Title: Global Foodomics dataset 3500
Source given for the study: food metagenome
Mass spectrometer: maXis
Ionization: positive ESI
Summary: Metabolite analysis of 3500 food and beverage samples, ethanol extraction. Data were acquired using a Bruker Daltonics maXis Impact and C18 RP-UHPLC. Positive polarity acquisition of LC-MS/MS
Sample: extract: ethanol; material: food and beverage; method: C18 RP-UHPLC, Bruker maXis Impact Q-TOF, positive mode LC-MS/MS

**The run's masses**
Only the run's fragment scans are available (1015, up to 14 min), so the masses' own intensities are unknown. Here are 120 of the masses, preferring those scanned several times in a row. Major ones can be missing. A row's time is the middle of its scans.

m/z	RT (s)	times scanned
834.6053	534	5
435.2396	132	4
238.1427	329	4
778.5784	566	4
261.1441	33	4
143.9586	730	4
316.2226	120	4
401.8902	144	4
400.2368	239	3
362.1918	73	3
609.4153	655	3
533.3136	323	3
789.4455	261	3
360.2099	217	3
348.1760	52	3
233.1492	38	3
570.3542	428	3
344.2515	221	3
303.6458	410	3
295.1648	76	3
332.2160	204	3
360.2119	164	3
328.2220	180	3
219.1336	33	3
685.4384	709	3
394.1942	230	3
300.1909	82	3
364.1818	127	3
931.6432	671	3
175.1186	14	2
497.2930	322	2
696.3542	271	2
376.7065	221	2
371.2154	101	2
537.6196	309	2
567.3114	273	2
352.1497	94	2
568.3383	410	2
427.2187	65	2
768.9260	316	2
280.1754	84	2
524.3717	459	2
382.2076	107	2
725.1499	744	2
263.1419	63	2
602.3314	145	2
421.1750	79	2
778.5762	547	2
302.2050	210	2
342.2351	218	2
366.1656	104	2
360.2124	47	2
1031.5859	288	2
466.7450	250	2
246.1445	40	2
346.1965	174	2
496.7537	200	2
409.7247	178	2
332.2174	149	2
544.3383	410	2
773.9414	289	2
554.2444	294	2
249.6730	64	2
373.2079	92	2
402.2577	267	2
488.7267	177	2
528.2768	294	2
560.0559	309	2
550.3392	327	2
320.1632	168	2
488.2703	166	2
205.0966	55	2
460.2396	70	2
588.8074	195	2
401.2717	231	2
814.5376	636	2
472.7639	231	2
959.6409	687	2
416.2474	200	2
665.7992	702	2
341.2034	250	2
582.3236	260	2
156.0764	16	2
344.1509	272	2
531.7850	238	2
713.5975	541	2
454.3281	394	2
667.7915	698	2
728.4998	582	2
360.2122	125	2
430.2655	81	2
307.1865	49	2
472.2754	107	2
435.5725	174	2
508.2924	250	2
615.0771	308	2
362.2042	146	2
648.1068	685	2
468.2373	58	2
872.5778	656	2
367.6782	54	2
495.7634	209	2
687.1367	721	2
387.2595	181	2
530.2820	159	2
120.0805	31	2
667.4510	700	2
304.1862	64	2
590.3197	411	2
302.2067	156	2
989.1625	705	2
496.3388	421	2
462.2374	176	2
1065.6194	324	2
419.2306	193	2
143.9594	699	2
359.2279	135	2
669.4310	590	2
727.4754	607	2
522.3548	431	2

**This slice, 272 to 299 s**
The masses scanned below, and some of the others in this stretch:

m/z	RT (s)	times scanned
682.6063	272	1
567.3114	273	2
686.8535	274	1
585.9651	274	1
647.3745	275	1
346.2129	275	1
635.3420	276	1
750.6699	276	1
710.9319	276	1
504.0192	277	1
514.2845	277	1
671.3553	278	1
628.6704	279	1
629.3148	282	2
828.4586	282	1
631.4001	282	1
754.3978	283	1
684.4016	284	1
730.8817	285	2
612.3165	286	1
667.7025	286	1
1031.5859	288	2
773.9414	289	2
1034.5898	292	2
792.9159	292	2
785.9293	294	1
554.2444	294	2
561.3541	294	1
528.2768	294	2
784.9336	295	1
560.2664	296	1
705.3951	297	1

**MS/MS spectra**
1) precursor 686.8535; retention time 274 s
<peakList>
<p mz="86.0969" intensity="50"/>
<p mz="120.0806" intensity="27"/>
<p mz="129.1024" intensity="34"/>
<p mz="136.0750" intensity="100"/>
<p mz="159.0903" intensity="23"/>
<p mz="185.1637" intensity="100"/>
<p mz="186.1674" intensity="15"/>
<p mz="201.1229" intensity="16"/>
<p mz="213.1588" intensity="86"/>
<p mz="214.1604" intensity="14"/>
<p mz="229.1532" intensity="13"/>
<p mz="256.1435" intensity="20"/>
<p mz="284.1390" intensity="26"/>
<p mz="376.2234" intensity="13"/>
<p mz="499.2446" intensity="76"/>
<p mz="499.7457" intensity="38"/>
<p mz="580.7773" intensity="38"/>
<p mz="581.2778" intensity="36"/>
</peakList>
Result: By mass alone: 86.0969 C5H12N+. Possible markers: 86.0969 (leucine or isoleucine immonium). Formula: undetermined. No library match.

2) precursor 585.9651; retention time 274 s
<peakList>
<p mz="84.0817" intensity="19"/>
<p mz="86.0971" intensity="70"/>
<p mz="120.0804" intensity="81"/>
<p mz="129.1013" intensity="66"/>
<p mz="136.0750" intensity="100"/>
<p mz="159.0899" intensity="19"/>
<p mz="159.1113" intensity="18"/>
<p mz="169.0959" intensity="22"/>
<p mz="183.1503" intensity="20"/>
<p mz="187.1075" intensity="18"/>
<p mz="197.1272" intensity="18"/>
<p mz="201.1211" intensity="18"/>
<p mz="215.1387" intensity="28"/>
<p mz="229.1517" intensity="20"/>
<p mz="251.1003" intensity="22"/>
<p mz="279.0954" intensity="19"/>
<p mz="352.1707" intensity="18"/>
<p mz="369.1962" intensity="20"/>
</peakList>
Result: By mass alone: 86.0971 C5H12N+. Possible markers: 86.0971 (leucine or isoleucine immonium). Formula: undetermined. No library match.

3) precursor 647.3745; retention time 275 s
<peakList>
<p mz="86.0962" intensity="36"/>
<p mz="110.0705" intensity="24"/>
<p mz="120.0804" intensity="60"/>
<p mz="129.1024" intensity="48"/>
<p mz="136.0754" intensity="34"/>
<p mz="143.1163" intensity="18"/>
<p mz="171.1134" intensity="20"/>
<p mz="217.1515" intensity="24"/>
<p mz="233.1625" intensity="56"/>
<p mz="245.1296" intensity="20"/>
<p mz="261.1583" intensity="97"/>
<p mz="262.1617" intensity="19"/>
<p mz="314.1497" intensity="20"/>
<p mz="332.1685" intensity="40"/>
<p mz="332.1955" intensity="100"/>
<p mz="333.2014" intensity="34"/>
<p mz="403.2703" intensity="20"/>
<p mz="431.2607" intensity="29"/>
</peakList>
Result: By mass alone: 110.0705 C5H8N3+, 86.0962 C5H12N+. Possible markers: 110.0705 (histidine immonium), 86.0962 (leucine or isoleucine immonium). Formula: undetermined. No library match.

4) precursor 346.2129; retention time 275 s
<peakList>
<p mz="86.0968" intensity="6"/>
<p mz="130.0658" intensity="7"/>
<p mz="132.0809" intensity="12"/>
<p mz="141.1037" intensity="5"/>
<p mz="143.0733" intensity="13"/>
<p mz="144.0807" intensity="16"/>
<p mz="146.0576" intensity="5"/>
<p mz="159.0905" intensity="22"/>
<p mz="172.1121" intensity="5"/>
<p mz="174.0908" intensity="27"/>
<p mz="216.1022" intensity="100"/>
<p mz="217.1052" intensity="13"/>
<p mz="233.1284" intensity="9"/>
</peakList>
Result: Tentatively CCOC(=O)C(Cc1c[nH]c2ccccc12)NC(=O)C(N)CC(C)C or a related isomer (C19H27N3O3, [M+H]+).
Peak assignments: 86.0968 C5H12N+; 130.0658 C9H8N+; 132.0809 C9H10N+; 143.0733 C10H9N+•; 144.0807 C10H10N+; 159.0905 C10H11N2+; 172.1121 C12H14N+; 174.0908 C11H12NO+; 216.1022 C13H14NO2+; 233.1284 C13H17N2O2+

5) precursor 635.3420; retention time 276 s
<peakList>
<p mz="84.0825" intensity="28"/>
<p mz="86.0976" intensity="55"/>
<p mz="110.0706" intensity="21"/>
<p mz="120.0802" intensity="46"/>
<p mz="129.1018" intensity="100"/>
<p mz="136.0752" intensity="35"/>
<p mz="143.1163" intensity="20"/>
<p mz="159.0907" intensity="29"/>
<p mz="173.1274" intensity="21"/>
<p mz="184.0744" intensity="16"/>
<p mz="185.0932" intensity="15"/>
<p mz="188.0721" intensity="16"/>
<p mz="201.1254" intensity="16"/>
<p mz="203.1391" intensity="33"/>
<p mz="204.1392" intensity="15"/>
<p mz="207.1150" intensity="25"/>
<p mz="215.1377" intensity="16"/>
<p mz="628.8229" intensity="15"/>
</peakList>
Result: By mass alone: 159.0907 C10H11N2+, 110.0706 C5H8N3+. Possible markers: 159.0907 (tryptophan immonium), 110.0706 (histidine immonium). Formula: undetermined. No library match.

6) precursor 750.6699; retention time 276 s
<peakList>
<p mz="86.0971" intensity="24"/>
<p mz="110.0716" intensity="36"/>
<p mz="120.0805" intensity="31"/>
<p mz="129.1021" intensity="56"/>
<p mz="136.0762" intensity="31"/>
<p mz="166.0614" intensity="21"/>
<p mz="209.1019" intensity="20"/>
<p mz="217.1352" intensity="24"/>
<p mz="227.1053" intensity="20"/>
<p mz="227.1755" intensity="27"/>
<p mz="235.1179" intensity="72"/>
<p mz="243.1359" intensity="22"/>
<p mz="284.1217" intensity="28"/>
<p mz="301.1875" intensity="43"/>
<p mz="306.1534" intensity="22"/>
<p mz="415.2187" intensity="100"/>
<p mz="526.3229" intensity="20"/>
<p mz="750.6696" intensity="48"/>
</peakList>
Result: By mass alone: 136.0762 C8H10NO+, 86.0971 C5H12N+. Possible markers: 136.0762 (tyrosine immonium), 86.0971 (leucine or isoleucine immonium). Formula: undetermined. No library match.

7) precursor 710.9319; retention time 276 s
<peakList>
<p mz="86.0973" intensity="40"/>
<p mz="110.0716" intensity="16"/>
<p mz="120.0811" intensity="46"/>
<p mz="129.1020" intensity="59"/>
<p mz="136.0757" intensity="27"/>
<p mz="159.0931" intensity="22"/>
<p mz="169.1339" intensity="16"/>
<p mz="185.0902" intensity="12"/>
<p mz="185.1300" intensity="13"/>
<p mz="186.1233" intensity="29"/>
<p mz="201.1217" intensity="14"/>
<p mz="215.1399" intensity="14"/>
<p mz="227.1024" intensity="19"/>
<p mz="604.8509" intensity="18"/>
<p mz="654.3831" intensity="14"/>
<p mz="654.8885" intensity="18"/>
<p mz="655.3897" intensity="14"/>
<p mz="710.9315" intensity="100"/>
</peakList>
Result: By mass alone: 169.1339 C9H17N2O+, 136.0757 C8H10NO+. Possible markers: 136.0757 (tyrosine immonium). Formula: undetermined. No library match.

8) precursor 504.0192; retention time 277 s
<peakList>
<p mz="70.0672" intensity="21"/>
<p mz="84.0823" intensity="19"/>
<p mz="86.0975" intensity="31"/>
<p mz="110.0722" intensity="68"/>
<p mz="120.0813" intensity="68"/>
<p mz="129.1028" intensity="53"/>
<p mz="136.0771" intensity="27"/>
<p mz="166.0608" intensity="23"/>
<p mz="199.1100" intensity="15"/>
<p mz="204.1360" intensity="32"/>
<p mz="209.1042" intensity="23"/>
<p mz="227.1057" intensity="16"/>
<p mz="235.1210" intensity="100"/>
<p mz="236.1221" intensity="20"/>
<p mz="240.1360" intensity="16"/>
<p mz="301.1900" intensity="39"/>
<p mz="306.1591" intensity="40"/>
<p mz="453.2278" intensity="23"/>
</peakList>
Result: Formula: undetermined. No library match.

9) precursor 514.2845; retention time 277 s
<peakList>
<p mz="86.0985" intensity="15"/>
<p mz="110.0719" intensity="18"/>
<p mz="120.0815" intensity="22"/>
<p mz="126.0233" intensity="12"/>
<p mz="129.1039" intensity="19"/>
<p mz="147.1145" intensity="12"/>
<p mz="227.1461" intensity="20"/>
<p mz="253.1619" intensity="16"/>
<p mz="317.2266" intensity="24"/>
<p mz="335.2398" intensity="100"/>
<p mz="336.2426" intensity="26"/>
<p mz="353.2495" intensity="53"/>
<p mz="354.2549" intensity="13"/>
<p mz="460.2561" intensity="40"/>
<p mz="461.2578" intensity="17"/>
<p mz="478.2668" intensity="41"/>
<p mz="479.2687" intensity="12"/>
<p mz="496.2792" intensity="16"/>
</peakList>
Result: [M+H]+ of C26H43NO7S; best candidate, uncertain: 7-oxo-taurodeoxycholate, CC(CCC(=O)NCCS(=O)(=O)O)C1CCC2C3C(=O)CC4CC(O)CCC4(C)C3CC(O)C12C.
Peak assignments: 227.1461 C13H23OS+; 253.1619 C15H25OS+; 317.2266 C24H29+; 353.2495 C21H37O2S+
Possible structures for C26H43NO7S [M+H]+ (probability): 7-oxo-taurodeoxycholate, CC(CCC(=O)NCCS(=O)(=O)O)C1CCC2C3C(=O)CC4CC(O)CCC4(C)C3CC(O)C12C, p=68%; none of these, p=32%

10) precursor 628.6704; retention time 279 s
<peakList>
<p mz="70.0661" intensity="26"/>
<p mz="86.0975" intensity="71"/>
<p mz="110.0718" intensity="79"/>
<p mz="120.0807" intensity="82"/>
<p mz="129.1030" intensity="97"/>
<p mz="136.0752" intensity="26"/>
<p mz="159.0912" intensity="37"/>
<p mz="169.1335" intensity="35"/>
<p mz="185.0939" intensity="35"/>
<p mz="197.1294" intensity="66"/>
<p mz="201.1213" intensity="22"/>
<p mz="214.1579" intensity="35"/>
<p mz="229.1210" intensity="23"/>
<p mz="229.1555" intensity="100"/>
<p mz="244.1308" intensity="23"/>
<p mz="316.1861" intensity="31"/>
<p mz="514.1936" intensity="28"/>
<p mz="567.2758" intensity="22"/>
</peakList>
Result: By mass alone: 169.1335 C9H17N2O+, 159.0912 C10H11N2+. Possible markers: 159.0912 (tryptophan immonium). Formula: undetermined. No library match.

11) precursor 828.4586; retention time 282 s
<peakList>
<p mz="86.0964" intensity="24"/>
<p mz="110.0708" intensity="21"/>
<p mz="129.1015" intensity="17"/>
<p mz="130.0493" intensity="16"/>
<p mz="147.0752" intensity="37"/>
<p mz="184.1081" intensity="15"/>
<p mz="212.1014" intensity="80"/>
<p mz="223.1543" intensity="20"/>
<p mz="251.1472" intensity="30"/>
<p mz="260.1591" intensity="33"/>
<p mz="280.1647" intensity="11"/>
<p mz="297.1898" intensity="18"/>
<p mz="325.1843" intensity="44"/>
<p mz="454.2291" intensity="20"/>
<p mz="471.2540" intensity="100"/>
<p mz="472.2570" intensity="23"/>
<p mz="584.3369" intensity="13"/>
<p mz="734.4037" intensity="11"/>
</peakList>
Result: By mass alone: 147.0752 C5H11N2O3+, 130.0493 C5H8NO3+, 86.0964 C5H12N+. Possible markers: 86.0964 (leucine or isoleucine immonium). Formula: undetermined. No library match.

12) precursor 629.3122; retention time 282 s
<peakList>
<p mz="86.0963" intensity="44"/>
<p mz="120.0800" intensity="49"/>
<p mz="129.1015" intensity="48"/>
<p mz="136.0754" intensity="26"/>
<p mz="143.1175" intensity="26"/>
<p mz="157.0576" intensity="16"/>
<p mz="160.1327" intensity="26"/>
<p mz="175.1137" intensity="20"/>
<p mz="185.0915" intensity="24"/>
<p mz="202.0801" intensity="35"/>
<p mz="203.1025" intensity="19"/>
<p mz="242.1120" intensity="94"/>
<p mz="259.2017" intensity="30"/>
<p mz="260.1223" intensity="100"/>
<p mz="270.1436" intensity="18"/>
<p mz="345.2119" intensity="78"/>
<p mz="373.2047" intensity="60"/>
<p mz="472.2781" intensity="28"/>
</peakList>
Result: By mass alone: 86.0963 C5H12N+. Formula: undetermined. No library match.

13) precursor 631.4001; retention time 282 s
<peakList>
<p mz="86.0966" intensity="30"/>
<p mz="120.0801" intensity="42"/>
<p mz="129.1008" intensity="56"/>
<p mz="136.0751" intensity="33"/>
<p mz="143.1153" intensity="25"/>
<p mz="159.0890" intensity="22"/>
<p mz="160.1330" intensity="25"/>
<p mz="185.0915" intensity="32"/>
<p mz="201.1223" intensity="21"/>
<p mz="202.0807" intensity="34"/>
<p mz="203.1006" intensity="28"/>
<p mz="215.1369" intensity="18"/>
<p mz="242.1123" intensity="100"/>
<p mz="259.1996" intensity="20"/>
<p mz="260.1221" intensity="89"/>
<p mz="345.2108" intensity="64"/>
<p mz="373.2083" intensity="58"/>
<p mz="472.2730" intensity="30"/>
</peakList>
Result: By mass alone: 160.1330 C8H18NO2+, 86.0966 C5H12N+. Formula: undetermined. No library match.

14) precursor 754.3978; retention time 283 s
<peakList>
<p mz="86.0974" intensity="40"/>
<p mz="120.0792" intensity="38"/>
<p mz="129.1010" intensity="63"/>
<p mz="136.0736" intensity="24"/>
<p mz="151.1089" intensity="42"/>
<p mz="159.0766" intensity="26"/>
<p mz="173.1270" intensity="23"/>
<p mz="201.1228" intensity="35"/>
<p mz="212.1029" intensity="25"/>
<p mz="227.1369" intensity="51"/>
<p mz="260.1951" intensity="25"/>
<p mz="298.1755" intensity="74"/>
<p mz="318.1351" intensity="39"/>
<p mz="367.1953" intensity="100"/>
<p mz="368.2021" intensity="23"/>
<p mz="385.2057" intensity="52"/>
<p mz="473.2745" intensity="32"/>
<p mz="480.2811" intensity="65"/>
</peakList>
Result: Formula C41H49F2N9O3 ([M+H]+), rings plus double bonds: 21. No structure assigned.
Peak assignments: 159.0766 C6H11N2O3+; 201.1228 C9H17N2O3+; 212.1029 C9H14N3O3+

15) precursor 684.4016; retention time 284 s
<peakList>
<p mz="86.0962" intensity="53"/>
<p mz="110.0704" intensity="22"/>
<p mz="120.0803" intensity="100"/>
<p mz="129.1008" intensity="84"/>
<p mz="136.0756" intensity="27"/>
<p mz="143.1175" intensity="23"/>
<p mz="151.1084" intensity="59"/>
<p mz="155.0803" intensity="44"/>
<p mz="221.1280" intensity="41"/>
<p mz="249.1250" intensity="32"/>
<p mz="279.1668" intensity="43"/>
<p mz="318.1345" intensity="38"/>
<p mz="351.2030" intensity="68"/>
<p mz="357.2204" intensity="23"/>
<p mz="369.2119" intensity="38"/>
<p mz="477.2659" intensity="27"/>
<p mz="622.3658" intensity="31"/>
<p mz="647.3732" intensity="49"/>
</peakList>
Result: By mass alone: 136.0756 C8H10NO+, 110.0704 C5H8N3+, 86.0962 C5H12N+. Possible markers: 136.0756 (tyrosine immonium), 110.0704 (histidine immonium), 86.0962 (leucine or isoleucine immonium). Formula: undetermined. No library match.

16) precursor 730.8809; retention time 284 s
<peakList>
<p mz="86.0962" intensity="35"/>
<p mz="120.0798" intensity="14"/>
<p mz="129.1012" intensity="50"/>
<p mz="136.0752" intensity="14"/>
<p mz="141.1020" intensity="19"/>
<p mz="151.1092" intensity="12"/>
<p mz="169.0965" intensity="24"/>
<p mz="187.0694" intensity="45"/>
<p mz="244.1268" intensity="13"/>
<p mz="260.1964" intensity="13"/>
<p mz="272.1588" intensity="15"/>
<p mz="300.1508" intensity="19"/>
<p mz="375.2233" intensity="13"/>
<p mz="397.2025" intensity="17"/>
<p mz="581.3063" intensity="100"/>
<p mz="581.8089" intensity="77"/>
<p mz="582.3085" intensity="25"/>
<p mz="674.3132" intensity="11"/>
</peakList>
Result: By mass alone: 86.0962 C5H12N+. Possible markers: 86.0962 (leucine or isoleucine immonium). Formula: undetermined. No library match.

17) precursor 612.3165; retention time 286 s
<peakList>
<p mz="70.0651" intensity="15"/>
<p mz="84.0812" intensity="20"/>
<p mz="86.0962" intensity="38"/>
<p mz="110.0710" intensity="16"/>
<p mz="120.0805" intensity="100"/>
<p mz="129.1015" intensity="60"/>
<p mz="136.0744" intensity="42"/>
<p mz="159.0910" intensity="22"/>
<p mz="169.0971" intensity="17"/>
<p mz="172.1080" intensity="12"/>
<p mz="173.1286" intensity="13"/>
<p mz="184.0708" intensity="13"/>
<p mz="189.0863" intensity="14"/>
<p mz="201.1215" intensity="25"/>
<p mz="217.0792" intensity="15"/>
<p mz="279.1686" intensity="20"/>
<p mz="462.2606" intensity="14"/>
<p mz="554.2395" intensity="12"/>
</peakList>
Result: By mass alone: 159.0910 C10H11N2+, 86.0962 C5H12N+, 84.0812 C5H10N+, 70.0651 C4H8N+. Possible markers: 159.0910 (tryptophan immonium), 84.0812 (lysine or pipecolate immonium), 70.0651 (proline immonium). Formula: undetermined. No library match.

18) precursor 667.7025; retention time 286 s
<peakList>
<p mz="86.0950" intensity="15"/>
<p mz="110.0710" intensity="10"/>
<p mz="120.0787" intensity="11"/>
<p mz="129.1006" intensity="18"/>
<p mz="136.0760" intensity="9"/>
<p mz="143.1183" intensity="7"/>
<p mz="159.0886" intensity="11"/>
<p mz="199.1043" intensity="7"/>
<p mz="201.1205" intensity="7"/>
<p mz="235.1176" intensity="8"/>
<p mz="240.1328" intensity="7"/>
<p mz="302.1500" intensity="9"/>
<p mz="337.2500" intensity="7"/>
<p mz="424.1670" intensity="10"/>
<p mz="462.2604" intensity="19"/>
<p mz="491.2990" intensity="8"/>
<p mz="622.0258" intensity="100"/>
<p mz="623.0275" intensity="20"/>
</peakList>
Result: By mass alone: 143.1183 C7H15N2O+, 136.0760 C8H10NO+. Formula: undetermined. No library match.

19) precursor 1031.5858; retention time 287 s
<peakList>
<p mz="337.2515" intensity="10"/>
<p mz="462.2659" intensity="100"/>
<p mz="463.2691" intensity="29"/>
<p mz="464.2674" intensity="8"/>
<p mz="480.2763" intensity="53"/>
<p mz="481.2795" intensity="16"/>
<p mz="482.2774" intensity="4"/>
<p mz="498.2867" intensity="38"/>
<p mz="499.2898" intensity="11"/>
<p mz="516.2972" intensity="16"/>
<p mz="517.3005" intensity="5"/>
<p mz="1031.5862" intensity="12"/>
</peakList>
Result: Ion formula C52H91N2O14S2+; adduct and structure open.

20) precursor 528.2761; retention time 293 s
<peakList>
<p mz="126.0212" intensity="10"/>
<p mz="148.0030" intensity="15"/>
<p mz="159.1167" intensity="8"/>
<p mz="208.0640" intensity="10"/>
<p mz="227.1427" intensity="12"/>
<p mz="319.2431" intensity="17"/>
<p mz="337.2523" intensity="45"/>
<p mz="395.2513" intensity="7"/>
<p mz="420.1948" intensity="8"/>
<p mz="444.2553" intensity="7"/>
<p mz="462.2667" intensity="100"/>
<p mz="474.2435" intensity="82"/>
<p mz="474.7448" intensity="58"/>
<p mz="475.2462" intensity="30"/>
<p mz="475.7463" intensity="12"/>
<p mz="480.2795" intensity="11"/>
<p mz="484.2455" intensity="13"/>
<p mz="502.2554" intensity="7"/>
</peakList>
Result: Mass differences fit 3 H2O to 474.2435. By mass alone: 159.1167 C12H15+. Formula: undetermined. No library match.

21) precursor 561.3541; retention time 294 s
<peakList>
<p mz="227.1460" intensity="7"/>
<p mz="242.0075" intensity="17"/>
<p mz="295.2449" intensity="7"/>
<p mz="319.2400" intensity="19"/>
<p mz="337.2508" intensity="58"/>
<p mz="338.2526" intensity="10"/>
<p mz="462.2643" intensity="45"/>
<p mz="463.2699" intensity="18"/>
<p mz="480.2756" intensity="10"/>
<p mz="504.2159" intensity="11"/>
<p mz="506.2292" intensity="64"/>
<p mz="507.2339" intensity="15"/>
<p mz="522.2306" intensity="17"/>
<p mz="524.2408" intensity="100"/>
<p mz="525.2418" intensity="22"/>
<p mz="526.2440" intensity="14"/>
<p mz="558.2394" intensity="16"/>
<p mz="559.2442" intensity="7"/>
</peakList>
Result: C28H53N2O7S+; most likely C28H49NO7S as [M+NH4]+. No structure assigned. Some main peaks are unassigned, so the spectrum may be mixed.

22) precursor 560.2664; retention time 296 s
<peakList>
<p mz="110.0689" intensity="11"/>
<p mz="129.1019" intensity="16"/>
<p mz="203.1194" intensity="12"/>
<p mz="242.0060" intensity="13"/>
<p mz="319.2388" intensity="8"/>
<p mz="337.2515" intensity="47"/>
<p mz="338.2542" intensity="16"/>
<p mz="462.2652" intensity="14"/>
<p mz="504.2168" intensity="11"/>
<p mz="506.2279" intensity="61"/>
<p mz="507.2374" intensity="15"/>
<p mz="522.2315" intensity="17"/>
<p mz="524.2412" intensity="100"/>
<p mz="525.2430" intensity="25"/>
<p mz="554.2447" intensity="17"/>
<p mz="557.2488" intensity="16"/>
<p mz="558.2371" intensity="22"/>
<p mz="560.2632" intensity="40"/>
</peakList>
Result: Formula: undetermined. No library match.

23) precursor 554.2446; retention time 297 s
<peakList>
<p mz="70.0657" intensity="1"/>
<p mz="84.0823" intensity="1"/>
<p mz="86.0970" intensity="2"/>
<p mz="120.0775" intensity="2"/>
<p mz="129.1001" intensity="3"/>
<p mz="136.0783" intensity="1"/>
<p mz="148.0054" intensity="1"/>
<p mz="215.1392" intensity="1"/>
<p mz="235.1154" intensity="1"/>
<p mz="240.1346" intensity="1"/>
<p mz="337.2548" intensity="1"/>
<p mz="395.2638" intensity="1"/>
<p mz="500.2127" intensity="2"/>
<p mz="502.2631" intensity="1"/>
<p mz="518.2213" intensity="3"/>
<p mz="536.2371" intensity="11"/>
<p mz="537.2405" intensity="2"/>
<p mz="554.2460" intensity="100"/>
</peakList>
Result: Mass differences fit 2 H2O to 518.2213, 3 H2O to 500.2127. By mass alone: 86.0970 C5H12N+, 70.0657 C4H8N+. Possible markers: 86.0970 (leucine or isoleucine immonium). Formula: undetermined. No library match.

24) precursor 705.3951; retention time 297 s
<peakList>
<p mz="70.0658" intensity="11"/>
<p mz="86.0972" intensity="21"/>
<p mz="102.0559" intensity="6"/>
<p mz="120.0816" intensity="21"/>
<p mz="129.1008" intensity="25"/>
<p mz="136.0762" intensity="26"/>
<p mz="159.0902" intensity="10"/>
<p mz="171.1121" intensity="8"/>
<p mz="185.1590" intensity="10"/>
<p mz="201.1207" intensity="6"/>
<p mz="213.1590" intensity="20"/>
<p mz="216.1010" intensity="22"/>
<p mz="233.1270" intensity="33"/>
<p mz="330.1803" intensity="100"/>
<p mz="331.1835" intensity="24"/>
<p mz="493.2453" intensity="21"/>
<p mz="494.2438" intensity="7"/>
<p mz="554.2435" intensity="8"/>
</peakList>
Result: Tentative composition C38H53N6O7+.
Peak assignments: 70.0658 C4H8N+; 86.0972 C5H12N+; 136.0762 C8H10NO+; 159.0902 C10H11N2+; 171.1121 C8H15N2O2+; 213.1590 C11H21N2O2+; 216.1010 C13H14NO2+; 233.1270 C13H17N2O2+; 330.1803 C18H24N3O3+; 493.2453 C27H33N4O5+

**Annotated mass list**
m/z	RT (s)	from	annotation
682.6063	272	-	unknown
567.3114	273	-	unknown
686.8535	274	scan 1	unknown
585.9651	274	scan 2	unknown
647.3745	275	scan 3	unknown
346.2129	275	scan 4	tentatively CCOC(=O)C(Cc1c[nH]c2ccccc12)NC(=O)C(N)CC(C)C or an isomer, C19H27N3O3 [M+H]+
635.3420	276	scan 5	unknown
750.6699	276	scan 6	unknown
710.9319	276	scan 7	unknown
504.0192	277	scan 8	unknown
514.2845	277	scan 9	tentatively 7-oxo-taurodeoxycholate, C26H43NO7S [M+H]+
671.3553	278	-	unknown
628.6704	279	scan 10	unknown
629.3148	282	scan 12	unknown
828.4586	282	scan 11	unknown
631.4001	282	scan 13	unknown
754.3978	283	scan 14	probably C41H49F2N9O3 [M+H]+
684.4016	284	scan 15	unknown
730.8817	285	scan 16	unknown
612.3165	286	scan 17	unknown
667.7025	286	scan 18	unknown
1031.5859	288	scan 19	C52H91N2O14S2+
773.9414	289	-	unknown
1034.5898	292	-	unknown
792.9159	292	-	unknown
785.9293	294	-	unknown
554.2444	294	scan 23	unknown
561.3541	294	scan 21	probably C28H49NO7S [M+NH4]+ (the spectrum may be mixed)
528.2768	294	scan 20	unknown
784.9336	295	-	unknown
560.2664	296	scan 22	unknown
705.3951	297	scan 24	tentatively C38H53N6O7+